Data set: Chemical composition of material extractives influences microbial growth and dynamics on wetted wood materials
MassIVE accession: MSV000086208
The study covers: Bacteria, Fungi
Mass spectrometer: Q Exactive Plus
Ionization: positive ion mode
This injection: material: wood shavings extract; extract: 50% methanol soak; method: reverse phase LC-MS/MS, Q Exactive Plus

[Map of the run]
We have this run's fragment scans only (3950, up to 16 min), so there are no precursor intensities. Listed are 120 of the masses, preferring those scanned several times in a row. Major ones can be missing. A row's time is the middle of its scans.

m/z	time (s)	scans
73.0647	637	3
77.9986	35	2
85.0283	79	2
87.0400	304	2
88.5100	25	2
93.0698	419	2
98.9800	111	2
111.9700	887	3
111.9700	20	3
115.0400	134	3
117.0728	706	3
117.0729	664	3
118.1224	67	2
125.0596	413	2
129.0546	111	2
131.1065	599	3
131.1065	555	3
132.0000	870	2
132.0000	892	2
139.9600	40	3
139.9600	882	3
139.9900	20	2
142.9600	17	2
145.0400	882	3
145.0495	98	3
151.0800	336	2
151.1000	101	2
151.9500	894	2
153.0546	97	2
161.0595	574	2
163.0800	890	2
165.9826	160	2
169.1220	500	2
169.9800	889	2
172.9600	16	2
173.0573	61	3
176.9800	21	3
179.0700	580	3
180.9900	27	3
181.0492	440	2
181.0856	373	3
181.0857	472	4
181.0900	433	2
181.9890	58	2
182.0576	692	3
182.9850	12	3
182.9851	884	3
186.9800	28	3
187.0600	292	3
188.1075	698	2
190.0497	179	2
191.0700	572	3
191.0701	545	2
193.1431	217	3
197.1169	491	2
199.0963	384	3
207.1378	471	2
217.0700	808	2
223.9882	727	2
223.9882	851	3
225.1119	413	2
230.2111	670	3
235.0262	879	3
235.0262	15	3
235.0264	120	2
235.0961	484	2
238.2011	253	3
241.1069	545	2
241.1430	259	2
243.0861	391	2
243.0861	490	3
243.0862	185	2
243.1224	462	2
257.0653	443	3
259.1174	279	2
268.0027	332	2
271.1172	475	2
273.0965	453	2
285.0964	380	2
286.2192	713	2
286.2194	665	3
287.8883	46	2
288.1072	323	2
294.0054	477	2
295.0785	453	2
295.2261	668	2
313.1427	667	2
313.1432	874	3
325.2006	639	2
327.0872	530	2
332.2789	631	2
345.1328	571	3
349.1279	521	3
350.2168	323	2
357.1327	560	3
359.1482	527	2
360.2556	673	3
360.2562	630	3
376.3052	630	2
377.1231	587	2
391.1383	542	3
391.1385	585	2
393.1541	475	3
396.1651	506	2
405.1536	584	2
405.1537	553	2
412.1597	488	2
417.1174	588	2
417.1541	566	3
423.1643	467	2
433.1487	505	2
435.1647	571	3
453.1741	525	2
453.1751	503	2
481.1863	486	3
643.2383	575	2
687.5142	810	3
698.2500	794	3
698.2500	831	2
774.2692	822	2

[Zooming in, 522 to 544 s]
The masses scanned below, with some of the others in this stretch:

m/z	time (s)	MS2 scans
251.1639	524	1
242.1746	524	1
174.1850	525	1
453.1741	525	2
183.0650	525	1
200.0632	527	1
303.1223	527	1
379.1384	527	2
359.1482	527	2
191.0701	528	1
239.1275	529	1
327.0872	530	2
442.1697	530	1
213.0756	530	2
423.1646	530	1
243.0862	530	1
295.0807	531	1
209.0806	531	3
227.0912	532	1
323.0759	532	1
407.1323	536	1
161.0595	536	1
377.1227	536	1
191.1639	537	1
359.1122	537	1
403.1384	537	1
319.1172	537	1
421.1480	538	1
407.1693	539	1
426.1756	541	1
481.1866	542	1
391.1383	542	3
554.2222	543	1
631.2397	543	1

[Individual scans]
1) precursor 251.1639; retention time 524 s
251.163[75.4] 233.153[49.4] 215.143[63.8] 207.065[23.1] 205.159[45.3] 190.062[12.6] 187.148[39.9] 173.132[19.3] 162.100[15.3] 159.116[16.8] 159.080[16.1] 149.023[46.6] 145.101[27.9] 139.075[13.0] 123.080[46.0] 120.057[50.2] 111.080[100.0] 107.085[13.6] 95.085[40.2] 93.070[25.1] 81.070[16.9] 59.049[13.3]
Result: Likely formula C15H22O3 ([M+H]+, ion C15H23O3+). Estimated probability 0.91.
Annotated peaks:
- 251.163 C15H23O3+ (precursor)
- 233.153 C15H21O2+ loss of H2O
- 215.143 C15H19O+ loss of 2 H2O
- 205.159 C14H21O+ loss of CH2O2
- 187.148 C14H19+ loss of CH2O2 + H2O
- 173.132 C13H17+ loss of C2H6O3
- 159.116 C12H15+ loss of C3H8O3
- 145.101 C11H13+
- 139.075 C8H11O2+
- 123.080 C8H11O+
- 111.080 C7H11O+
- 107.085 C8H11+
- 95.085 C7H11+
- 93.070 C7H9+
- 81.070 C6H9+
- 59.049 C3H7O+

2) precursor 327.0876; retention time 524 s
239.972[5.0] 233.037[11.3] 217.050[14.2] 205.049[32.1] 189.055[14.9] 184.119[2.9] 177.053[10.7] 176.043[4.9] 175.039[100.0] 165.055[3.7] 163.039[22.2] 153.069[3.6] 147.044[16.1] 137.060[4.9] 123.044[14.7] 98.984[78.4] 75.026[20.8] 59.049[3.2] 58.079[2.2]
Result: Ion formula C18H15O6+; adduct and structure open. Estimated probability 1.00.
Annotated peaks:
- 217.050 C12H9O4+
- 205.049 C11H9O4+
- 189.055 C11H9O3+
- 177.053 C10H9O3+
- 175.039 C10H7O3+
- 163.039 C9H7O3+
- 147.044 C9H7O2+
- 137.060 C8H9O2+
- 123.044 C7H7O2+

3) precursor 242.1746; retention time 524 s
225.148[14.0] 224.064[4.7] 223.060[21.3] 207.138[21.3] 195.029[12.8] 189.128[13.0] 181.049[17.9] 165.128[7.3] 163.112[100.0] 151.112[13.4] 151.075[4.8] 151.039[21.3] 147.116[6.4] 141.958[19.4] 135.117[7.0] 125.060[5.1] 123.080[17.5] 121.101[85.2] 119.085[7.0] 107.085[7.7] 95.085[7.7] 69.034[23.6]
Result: Likely formula C13H20O3 ([M+NH4]+, ion C13H24NO3+). Estimated probability 0.98.
Annotated peaks:
- 225.148 C13H21O3+ loss of NH3
- 207.138 C13H19O2+ loss of H2O + NH3
- 189.128 C13H17O+ loss of 2 H2O + NH3
- 165.128 C11H17O+ loss of C2H7NO2
- 163.112 C11H15O+
- 151.112 C10H15O+ loss of C3H9NO2
- 147.116 C11H15+
- 135.117 C10H15+
- 125.060 C7H9O2+
- 123.080 C8H11O+
- 121.101 C9H13+
- 119.085 C9H11+
- 107.085 C8H11+
- 95.085 C7H11+
- 69.034 C4H5O+

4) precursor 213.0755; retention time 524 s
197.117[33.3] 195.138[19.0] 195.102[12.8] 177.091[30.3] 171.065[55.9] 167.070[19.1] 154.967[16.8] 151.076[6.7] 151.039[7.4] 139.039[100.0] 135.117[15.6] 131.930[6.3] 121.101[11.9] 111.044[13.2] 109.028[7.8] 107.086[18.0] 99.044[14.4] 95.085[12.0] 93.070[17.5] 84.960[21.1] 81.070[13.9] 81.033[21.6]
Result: Ion formula C10H13O5+; adduct and structure open. Estimated probability 0.99.
Annotated peaks:
- 171.065 C8H11O4+ loss of C2H2O
- 167.070 C9H11O3+ loss of CH2O2
- 151.076 C9H11O2+ loss of CH2O3
- 151.039 C8H7O3+ loss of C2H6O2
- 139.039 C7H7O3+ loss of C3H6O2
- 111.044 C6H7O2+
- 109.028 C6H5O2+
- 107.086 C8H11+
- 99.044 C5H7O2+
- 95.085 C7H11+
- 93.070 C7H9+
- 81.070 C6H9+
- 81.033 C5H5O+

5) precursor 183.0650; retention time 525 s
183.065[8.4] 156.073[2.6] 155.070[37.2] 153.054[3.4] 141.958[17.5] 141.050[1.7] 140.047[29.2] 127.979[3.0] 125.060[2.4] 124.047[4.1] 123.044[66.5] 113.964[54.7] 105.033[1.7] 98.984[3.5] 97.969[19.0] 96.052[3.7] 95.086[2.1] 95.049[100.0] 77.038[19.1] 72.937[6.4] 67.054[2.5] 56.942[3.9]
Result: Likely formula C9H10O4 ([M+H]+, ion C9H11O4+). Estimated probability 0.99. Likely class: Phenols.
Annotated peaks:
- 183.065 C9H11O4+ (precursor)
- 155.070 C8H11O3+ loss of CO
- 123.044 C7H7O2+ loss of C2H4O2
- 95.049 C6H7O+ loss of C3H4O3
- 77.038 C6H5+
Structure candidates for C9H10O4 [M+H]+, most likely first:
- Syringaldehyde, COc1cc(C=O)cc(OC)c1O (0.32)
- not listed (0.68)

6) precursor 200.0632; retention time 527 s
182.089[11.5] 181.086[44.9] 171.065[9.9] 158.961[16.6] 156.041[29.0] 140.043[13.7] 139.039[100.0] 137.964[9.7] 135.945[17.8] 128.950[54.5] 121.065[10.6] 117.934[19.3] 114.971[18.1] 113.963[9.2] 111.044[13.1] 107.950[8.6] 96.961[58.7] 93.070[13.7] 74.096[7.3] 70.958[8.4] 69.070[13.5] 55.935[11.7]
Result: Ion formula C9H11O5+; adduct and structure open. What was isolated is the M+1 isotope of that ion.

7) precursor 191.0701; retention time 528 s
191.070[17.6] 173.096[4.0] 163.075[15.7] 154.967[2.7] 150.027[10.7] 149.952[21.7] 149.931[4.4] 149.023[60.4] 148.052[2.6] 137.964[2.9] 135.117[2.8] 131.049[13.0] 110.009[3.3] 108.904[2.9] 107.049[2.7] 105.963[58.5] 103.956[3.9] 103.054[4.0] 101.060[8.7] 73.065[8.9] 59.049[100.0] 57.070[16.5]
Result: Ion formula C11H11O3+; adduct and structure open. Estimated probability 0.97.
Annotated peaks:
- 191.070 C11H11O3+ (precursor)
- 163.075 C10H11O2+ loss of CO
- 149.023 C8H5O3+ loss of C3H6
- 131.049 C9H7O+ loss of C2H4O2
- 59.049 C3H7O+
Structure candidates for C11H12O4 [M+H-H2O]+, most likely first:
- Methyl ferulate, COC(=O)C=Cc1ccc(O)c(OC)c1 (0.13)
- not listed (0.87)

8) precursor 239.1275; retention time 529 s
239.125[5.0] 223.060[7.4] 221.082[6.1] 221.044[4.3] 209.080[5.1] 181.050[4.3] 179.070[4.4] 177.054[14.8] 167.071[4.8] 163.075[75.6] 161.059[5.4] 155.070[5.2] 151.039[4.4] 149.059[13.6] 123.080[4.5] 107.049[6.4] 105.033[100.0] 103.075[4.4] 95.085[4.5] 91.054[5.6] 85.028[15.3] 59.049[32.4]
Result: Likely formula C13H18O4 ([M+H]+, ion C13H19O4+). Estimated probability 0.94.
Annotated peaks:
- 239.125 C13H19O4+ (precursor)
- 209.080 C11H13O4+ loss of C2H6
- 181.050 C9H9O4+ loss of C4H10
- 179.070 C10H11O3+ loss of C3H8O
- 177.054 C10H9O3+
- 167.071 C9H11O3+ loss of C4H8O
- 163.075 C10H11O2+ loss of C3H8O2
- 161.059 C10H9O2+
- 155.070 C8H11O3+ loss of C5H8O
- 151.039 C8H7O3+ loss of C5H12O
- 149.059 C9H9O2+ loss of C4H10O2
- 123.080 C8H11O+
- 107.049 C7H7O+
- 105.033 C7H5O+
- 103.075 C5H11O2+
- 95.085 C7H11+
- 91.054 C7H7+
- 85.028 C4H5O2+
- 59.049 C3H7O+
Structure candidates for C13H18O4 [M+H]+, most likely first:
- 2-[2-(2-methoxyethoxy)ethoxy]-1-phenylethanone, COCCOCCOCC(=O)c1ccccc1 (0.14)
- 1-(2-hydroxypropoxy)propan-2-yl benzoate, CC(O)COCC(C)OC(=O)c1ccccc1 (0.09)
- not listed (0.77)

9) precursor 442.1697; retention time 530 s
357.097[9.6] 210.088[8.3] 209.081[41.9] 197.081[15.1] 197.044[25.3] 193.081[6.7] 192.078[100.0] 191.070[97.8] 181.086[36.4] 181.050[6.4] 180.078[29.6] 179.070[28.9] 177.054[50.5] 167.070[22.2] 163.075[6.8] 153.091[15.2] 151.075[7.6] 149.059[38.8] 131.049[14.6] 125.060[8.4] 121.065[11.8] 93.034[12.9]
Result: Likely formula C20H24O10 ([M+NH4]+, ion C20H28NO10+). Estimated probability 0.98.
Annotated peaks:
- 357.097 C19H17O7+
- 209.081 C11H13O4+
- 197.081 C10H13O4+
- 197.044 C9H9O5+
- 191.070 C11H11O3+
- 181.086 C10H13O3+
- 181.050 C9H9O4+
- 179.070 C10H11O3+
- 177.054 C10H9O3+
- 167.070 C9H11O3+
- 163.075 C10H11O2+
- 153.091 C9H13O2+
- 151.075 C9H11O2+
- 149.059 C9H9O2+
- 131.049 C9H7O+
- 125.060 C7H9O2+
- 121.065 C8H9O+
- 93.034 C6H5O+
Structure candidates for C20H24O10 [M+NH4]+, most likely first:
- COc1cc(C(O)C(CO)Oc2c(OC)cc(C(=O)O)cc2OC)cc(OC)c1O (in silico) (0.12)
- not listed (0.88)

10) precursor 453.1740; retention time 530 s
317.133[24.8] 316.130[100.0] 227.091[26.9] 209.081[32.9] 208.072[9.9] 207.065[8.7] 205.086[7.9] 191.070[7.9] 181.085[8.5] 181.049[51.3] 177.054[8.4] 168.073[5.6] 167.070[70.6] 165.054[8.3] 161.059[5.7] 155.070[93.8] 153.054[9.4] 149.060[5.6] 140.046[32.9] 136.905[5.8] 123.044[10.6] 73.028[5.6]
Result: Ion formula C22H29O10+; adduct and structure open. Estimated probability 1.00.
Annotated peaks:
- 227.091 C11H15O5+
- 209.081 C11H13O4+
- 207.065 C11H11O4+
- 205.086 C12H13O3+
- 191.070 C11H11O3+
- 181.085 C10H13O3+
- 181.049 C9H9O4+
- 177.054 C10H9O3+
- 167.070 C9H11O3+
- 165.054 C9H9O3+
- 161.059 C10H9O2+
- 155.070 C8H11O3+
- 153.054 C8H9O3+
- 149.060 C9H9O2+
- 123.044 C7H7O2+
- 73.028 C3H5O2+

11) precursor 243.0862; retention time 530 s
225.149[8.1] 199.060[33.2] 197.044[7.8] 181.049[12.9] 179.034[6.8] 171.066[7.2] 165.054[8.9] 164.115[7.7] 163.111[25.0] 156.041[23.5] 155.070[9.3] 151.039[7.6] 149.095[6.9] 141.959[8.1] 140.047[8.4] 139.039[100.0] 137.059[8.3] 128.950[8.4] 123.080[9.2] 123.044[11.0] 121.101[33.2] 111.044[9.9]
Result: Likely formula C11H14O6 ([M+H]+, ion C11H15O6+). Estimated probability 0.95.
Annotated peaks:
- 199.060 C9H11O5+ loss of C2H4O
- 197.044 C9H9O5+ loss of C2H6O
- 181.049 C9H9O4+ loss of C2H6O2
- 179.034 C9H7O4+
- 171.066 C8H11O4+ loss of C3H4O2
- 165.054 C9H9O3+ loss of C2H6O3
- 155.070 C8H11O3+ loss of C3H4O3
- 151.039 C8H7O3+ loss of C3H8O3
- 139.039 C7H7O3+
- 137.059 C8H9O2+
- 123.080 C8H11O+
- 123.044 C7H7O2+
- 121.101 C9H13+
- 111.044 C6H7O2+

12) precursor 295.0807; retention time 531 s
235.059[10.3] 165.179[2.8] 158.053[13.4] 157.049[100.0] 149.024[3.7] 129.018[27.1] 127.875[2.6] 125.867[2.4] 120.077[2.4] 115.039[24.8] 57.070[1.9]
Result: Tentative composition C14H15O7+. Estimated probability 0.89.
Annotated peaks:
- 235.059 C12H11O5+ loss of C2H4O2
- 157.049 C7H9O4+
- 129.018 C5H5O4+
- 115.039 C5H7O3+

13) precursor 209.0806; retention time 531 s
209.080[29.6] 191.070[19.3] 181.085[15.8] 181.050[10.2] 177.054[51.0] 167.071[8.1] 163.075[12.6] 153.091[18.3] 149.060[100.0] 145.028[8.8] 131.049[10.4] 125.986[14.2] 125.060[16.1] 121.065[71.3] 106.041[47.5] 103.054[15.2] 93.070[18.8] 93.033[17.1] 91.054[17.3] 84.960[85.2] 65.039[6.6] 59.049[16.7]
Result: Ion formula C11H13O4+; adduct and structure open. Estimated probability 1.00.
Annotated peaks:
- 209.080 C11H13O4+ (precursor)
- 191.070 C11H11O3+ loss of H2O
- 181.085 C10H13O3+ loss of CO
- 181.050 C9H9O4+ loss of C2H4
- 177.054 C10H9O3+ loss of CH4O
- 167.071 C9H11O3+ loss of C2H2O
- 163.075 C10H11O2+ loss of CH2O2
- 153.091 C9H13O2+ loss of C2O2
- 149.060 C9H9O2+ loss of C2H4O2
- 145.028 C9H5O2+
- 131.049 C9H7O+ loss of C2H6O3
- 125.060 C7H9O2+ loss of C4H4O2
- 121.065 C8H9O+ loss of C3H4O3
- 103.054 C8H7+
- 93.070 C7H9+
- 93.033 C6H5O+
- 91.054 C7H7+
- 65.039 C5H5+
- 59.049 C3H7O+
Structure candidates for C11H12O4 [M+H]+, most likely first:
- Sinapaldehyde, COc1cc(C=CC=O)cc(OC)c1O (0.19)
- Methyl ferulate, COC(=O)C=Cc1ccc(O)c(OC)c1 (0.06)
- not listed (0.75)

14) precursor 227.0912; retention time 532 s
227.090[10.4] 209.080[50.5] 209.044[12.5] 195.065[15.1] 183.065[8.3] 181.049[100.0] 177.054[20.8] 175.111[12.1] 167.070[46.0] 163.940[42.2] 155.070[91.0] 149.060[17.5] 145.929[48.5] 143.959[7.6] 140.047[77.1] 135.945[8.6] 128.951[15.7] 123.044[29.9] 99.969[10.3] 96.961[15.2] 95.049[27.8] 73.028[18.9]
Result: Ion formula C11H15O5+; adduct and structure open. Estimated probability 1.00. Likely class: Organooxygen compounds.
Annotated peaks:
- 227.090 C11H15O5+ (precursor)
- 209.080 C11H13O4+ loss of H2O
- 195.065 C10H11O4+ loss of CH4O
- 183.065 C9H11O4+ loss of C2H4O
- 181.049 C9H9O4+ loss of C2H6O
- 177.054 C10H9O3+
- 167.070 C9H11O3+ loss of C2H4O2
- 155.070 C8H11O3+ loss of C3H4O2
- 149.060 C9H9O2+ loss of C2H6O3
- 123.044 C7H7O2+
- 95.049 C6H7O+
- 73.028 C3H5O2+

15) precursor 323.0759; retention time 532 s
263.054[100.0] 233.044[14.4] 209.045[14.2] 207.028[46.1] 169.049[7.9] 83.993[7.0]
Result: Tentative composition C15H15O8+. Estimated probability 0.68.
Annotated peaks:
- 263.054 C13H11O6+ loss of C2H4O2
- 233.044 C12H9O5+ loss of C3H6O3
- 209.045 C10H9O5+
- 207.028 C10H7O5+
- 169.049 C8H9O4+

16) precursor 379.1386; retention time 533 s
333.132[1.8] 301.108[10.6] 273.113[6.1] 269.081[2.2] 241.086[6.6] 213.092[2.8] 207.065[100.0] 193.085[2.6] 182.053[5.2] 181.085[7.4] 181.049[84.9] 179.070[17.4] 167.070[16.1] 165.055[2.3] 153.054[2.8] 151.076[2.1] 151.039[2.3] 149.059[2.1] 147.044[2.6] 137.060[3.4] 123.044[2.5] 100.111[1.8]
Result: Likely formula C19H22O8 ([M+H]+, ion C19H23O8+). Estimated probability 0.95.
Annotated peaks:
- 301.108 C17H17O5+ loss of C2H6O3
- 273.113 C16H17O4+
- 241.086 C15H13O3+
- 207.065 C11H11O4+
- 181.085 C10H13O3+
- 181.049 C9H9O4+
- 179.070 C10H11O3+
- 167.070 C9H11O3+
Structure candidates for C19H22O8 [M+H]+, most likely first:
- COc1cc(C(=O)C(CO)c2cc(OC)c(O)c(OC)c2)cc(OC)c1O (0.19)
- COc1cc(C(=O)C(CO)Oc2c(OC)cccc2OC)cc(OC)c1O (0.07)
- not listed (0.74)

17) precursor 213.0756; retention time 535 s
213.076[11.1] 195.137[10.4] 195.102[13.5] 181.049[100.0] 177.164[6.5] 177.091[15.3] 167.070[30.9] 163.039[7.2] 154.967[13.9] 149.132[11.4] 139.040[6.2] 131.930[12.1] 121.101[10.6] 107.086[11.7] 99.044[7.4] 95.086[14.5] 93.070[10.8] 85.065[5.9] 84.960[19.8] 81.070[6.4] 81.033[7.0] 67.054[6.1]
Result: Ion formula C10H13O5+; adduct and structure open. Estimated probability 0.99.
Annotated peaks:
- 213.076 C10H13O5+ (precursor)
- 181.049 C9H9O4+ loss of CH4O
- 167.070 C9H11O3+ loss of CH2O2
- 163.039 C9H7O3+
- 139.040 C7H7O3+ loss of C3H6O2
- 107.086 C8H11+
- 99.044 C5H7O2+
- 95.086 C7H11+
- 93.070 C7H9+
- 85.065 C5H9O+
- 81.070 C6H9+
- 81.033 C5H5O+
- 67.054 C5H7+
Structure candidates for C10H12O5 [M+H]+, most likely first:
- Methyl syringate, COC(=O)c1cc(OC)c(O)c(OC)c1 (0.22)
- methyl 2,4-dihydroxy-3-methoxy-6-methylbenzoate, COC(=O)c1c(C)cc(O)c(OC)c1O (0.03)
- not listed (0.75)

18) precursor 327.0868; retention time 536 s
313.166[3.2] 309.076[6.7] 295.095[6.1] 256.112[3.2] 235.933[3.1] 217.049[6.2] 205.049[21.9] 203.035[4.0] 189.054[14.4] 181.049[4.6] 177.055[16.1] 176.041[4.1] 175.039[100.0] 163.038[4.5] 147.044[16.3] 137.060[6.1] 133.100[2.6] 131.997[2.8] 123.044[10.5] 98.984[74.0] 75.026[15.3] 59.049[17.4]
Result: Ion formula C18H15O6+; adduct and structure open. Estimated probability 1.00.
Annotated peaks:
- 309.076 C18H13O5+ loss of H2O
- 217.049 C12H9O4+
- 205.049 C11H9O4+
- 189.054 C11H9O3+
- 181.049 C9H9O4+
- 177.055 C10H9O3+
- 175.039 C10H7O3+
- 163.038 C9H7O3+
- 147.044 C9H7O2+
- 137.060 C8H9O2+
- 123.044 C7H7O2+
- 59.049 C3H7O+

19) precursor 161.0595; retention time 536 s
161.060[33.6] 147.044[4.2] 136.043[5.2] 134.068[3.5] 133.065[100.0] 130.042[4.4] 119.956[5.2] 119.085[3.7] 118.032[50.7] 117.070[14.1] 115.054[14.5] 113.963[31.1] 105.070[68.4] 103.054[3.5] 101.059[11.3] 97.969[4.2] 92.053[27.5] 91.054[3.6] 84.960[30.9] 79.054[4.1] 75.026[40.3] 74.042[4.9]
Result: Ion formula C10H9O2+; adduct and structure open. Estimated probability 1.00.
Annotated peaks:
- 161.060 C10H9O2+ (precursor)
- 147.044 C9H7O2+ loss of CH2
- 133.065 C9H9O+ loss of CO
- 117.070 C9H9+ loss of CO2
- 115.054 C9H7+ loss of CH2O2
- 105.070 C8H9+ loss of C2O2
- 79.054 C6H7+ loss of C4H2O2

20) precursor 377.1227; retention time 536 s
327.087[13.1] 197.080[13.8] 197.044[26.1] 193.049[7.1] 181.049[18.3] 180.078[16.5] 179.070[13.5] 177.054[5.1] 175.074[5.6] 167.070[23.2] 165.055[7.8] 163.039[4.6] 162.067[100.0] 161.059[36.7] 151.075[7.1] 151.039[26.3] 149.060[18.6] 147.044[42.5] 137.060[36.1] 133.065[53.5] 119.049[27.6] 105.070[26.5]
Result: Likely formula C19H20O8 ([M+H]+, ion C19H21O8+). Estimated probability 0.76.
Annotated peaks:
- 327.087 C18H15O6+
- 197.080 C10H13O4+
- 197.044 C9H9O5+
- 193.049 C10H9O4+
- 181.049 C9H9O4+
- 179.070 C10H11O3+
- 177.054 C10H9O3+
- 175.074 C11H11O2+
- 167.070 C9H11O3+
- 165.055 C9H9O3+
- 163.039 C9H7O3+
- 161.059 C10H9O2+
- 151.075 C9H11O2+
- 151.039 C8H7O3+
- 149.060 C9H9O2+
- 147.044 C9H7O2+
- 137.060 C8H9O2+
- 133.065 C9H9O+
- 119.049 C8H7O+
- 105.070 C8H9+
Structure candidates, most likely first:
- COC(=O)c1cc(OC)c2c(c1)OC(c1ccc(O)c(OC)c1)C(CO)O2 as [M+H]+ (0.14)
- COc1cc(C(O)C(CO)Oc2c(OC)cc(C(=O)O)cc2OC)ccc1O as [M+H-H2O]+ (0.04)
- not listed (0.82)

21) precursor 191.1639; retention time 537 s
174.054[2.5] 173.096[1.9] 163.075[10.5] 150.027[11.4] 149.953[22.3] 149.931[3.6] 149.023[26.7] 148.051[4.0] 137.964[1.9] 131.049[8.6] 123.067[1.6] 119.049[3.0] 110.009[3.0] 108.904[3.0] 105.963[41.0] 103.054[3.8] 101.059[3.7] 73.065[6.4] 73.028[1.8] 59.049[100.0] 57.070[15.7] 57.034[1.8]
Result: Likely formula C10H22O3 ([M+H]+, ion C10H23O3+). Estimated probability 0.92. Likely class: Organooxygen compounds.
Annotated peaks:
- 73.065 C4H9O+
- 59.049 C3H7O+
- 57.070 C4H9+
Structure candidates for C10H22O3 [M+H]+, most likely first:
- 1-(1-butoxypropan-2-yloxy)propan-2-ol, CCCCOCC(C)OCC(C)O (0.20)
- 2-(2-butoxypropoxy)propan-1-ol, CCCCOC(C)COC(C)CO (0.04)
- not listed (0.76)

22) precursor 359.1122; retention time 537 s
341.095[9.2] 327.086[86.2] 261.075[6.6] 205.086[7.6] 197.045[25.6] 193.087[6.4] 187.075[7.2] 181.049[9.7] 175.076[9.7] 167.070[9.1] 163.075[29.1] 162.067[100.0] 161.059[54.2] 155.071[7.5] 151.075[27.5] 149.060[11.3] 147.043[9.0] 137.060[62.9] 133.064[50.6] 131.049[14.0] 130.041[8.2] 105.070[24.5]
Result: Appears at about the same time as scan 20, and the two masses fit one molecule, C19H20O8, as [M+H]+ there and [M+H-H2O]+ here. So this ion is probably C19H19O7+.
Annotated peaks:
- 327.086 C18H15O6+ loss of CH4O
- 261.075 C14H13O5+ loss of C5H6O2
- 205.086 C12H13O3+
- 197.045 C9H9O5+
- 187.075 C12H11O2+
- 181.049 C9H9O4+
- 175.076 C11H11O2+
- 167.070 C9H11O3+
- 163.075 C10H11O2+
- 161.059 C10H9O2+
- 155.071 C8H11O3+
- 151.075 C9H11O2+
- 149.060 C9H9O2+
- 147.043 C9H7O2+
- 137.060 C8H9O2+
- 133.064 C9H9O+
- 131.049 C9H7O+
- 105.070 C8H9+
Structure candidates for C19H20O8 [M+H-H2O]+, most likely first:
- COC(=O)c1cc(OC)c2c(c1)OC(c1ccc(O)c(OC)c1)C(CO)O2 (0.18)
- not listed (0.82)

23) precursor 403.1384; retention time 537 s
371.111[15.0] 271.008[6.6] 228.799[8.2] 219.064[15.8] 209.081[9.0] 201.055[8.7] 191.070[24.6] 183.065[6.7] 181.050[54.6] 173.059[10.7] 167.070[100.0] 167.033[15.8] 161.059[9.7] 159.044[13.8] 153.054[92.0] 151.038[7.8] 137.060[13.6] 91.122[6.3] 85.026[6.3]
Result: Ion formula C21H23O8+; adduct and structure open. Estimated probability 0.98.
Annotated peaks:
- 371.111 C20H19O7+ loss of CH4O
- 219.064 C12H11O4+
- 209.081 C11H13O4+
- 201.055 C12H9O3+
- 191.070 C11H11O3+
- 183.065 C9H11O4+
- 181.050 C9H9O4+
- 173.059 C11H9O2+
- 167.070 C9H11O3+
- 167.033 C8H7O4+
- 161.059 C10H9O2+
- 159.044 C10H7O2+
- 153.054 C8H9O3+
- 151.038 C8H7O3+
- 137.060 C8H9O2+

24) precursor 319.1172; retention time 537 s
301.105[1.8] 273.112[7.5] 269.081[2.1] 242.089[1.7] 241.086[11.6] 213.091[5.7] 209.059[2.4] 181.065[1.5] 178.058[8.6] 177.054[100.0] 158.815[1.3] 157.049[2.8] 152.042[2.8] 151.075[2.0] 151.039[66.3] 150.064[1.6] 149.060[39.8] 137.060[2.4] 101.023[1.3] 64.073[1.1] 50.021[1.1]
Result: Likely formula C17H18O6 ([M+H]+, ion C17H19O6+). Estimated probability 0.99.
Annotated peaks:
- 273.112 C16H17O4+ loss of CH2O2
- 241.086 C15H13O3+ loss of C2H6O3
- 213.091 C14H13O2+
- 177.054 C10H9O3+
- 151.039 C8H7O3+
- 149.060 C9H9O2+
Structure candidates for C17H18O6 [M+H]+, most likely first:
- COc1cc(C(=O)C(CO)c2ccc(O)c(OC)c2)ccc1O (0.41)
- Erone, COc1cc(C(=O)C(CO)Oc2ccccc2OC)ccc1O (0.18)
- COc1ccc(C(=O)C(O)Cc2ccc(O)c(OC)c2)c(O)c1 (0.07)
- COc1ccc(O)c(C(=O)C(CO)c2ccc(OC)c(O)c2)c1 (0.04)
- not listed (0.30)

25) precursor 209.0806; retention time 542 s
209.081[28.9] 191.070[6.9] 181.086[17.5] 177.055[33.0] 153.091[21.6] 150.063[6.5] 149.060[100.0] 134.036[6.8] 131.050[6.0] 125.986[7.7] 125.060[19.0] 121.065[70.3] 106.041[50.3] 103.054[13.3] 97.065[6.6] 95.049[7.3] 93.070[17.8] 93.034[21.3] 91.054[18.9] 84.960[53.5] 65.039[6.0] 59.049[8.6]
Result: Ion formula C11H13O4+; adduct and structure open. Estimated probability 1.00.
Annotated peaks:
- 209.081 C11H13O4+ (precursor)
- 191.070 C11H11O3+ loss of H2O
- 181.086 C10H13O3+ loss of CO
- 177.055 C10H9O3+ loss of CH4O
- 153.091 C9H13O2+ loss of C2O2
- 149.060 C9H9O2+ loss of C2H4O2
- 131.050 C9H7O+ loss of C2H6O3
- 125.060 C7H9O2+ loss of C4H4O2
- 121.065 C8H9O+ loss of C3H4O3
- 103.054 C8H7+
- 97.065 C6H9O+
- 95.049 C6H7O+
- 93.070 C7H9+
- 93.034 C6H5O+
- 91.054 C7H7+
- 65.039 C5H5+
- 59.049 C3H7O+

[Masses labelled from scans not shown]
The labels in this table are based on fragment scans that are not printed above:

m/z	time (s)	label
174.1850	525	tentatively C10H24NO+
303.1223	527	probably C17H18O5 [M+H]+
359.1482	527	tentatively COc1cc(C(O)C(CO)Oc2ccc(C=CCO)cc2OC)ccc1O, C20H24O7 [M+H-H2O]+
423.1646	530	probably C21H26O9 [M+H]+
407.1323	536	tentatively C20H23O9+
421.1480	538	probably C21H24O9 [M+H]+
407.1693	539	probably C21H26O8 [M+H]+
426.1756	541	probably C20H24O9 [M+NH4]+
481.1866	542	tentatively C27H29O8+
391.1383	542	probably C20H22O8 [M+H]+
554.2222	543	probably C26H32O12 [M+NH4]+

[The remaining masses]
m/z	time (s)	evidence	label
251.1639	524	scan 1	probably C15H22O3 [M+H]+
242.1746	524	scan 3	probably C13H20O3 [M+NH4]+
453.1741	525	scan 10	C22H29O10+
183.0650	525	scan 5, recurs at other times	probably C9H10O4 [M+H]+ (perhaps background, or a peak's tail)
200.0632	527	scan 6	perhaps an isotope peak of C9H11O5+
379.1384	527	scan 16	probably C19H22O8 [M+H]+
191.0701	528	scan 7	C11H11O3+
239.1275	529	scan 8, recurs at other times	probably C13H18O4 [M+H]+ (perhaps background, or a peak's tail)
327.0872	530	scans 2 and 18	C18H15O6+
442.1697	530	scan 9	probably C20H24O10 [M+NH4]+
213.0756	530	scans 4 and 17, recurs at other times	C10H13O5+ (perhaps background, or a peak's tail)
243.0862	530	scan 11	probably C11H14O6 [M+H]+
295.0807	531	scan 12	tentatively C14H15O7+
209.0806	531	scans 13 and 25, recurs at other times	C11H13O4+ (perhaps background, or a peak's tail)
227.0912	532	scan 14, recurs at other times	C11H15O5+ (perhaps background, or a peak's tail)
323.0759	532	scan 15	tentatively C15H15O8+
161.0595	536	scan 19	C10H9O2+
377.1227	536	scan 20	probably C19H20O8 [M+H]+
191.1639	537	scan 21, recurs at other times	probably C10H22O3 [M+H]+ (perhaps background, or a peak's tail)
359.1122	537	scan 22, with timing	probably [M+H-H2O]+ of the molecule that gives 377.1227 (C19H20O8)
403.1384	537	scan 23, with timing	probably [M+H-H2O]+ of the molecule that gives 421.1480 (C21H24O9)
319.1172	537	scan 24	probably C17H18O6 [M+H]+
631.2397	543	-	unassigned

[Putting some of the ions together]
- At 536 s, 2 masses probably come from one molecule, C19H20O8: 377.1227 [M+H]+ and 359.1122 [M+H-H2O]+.
- At 538 s, 2 masses probably come from one molecule, C21H24O9: 421.1480 [M+H]+ and 403.1384 [M+H-H2O]+.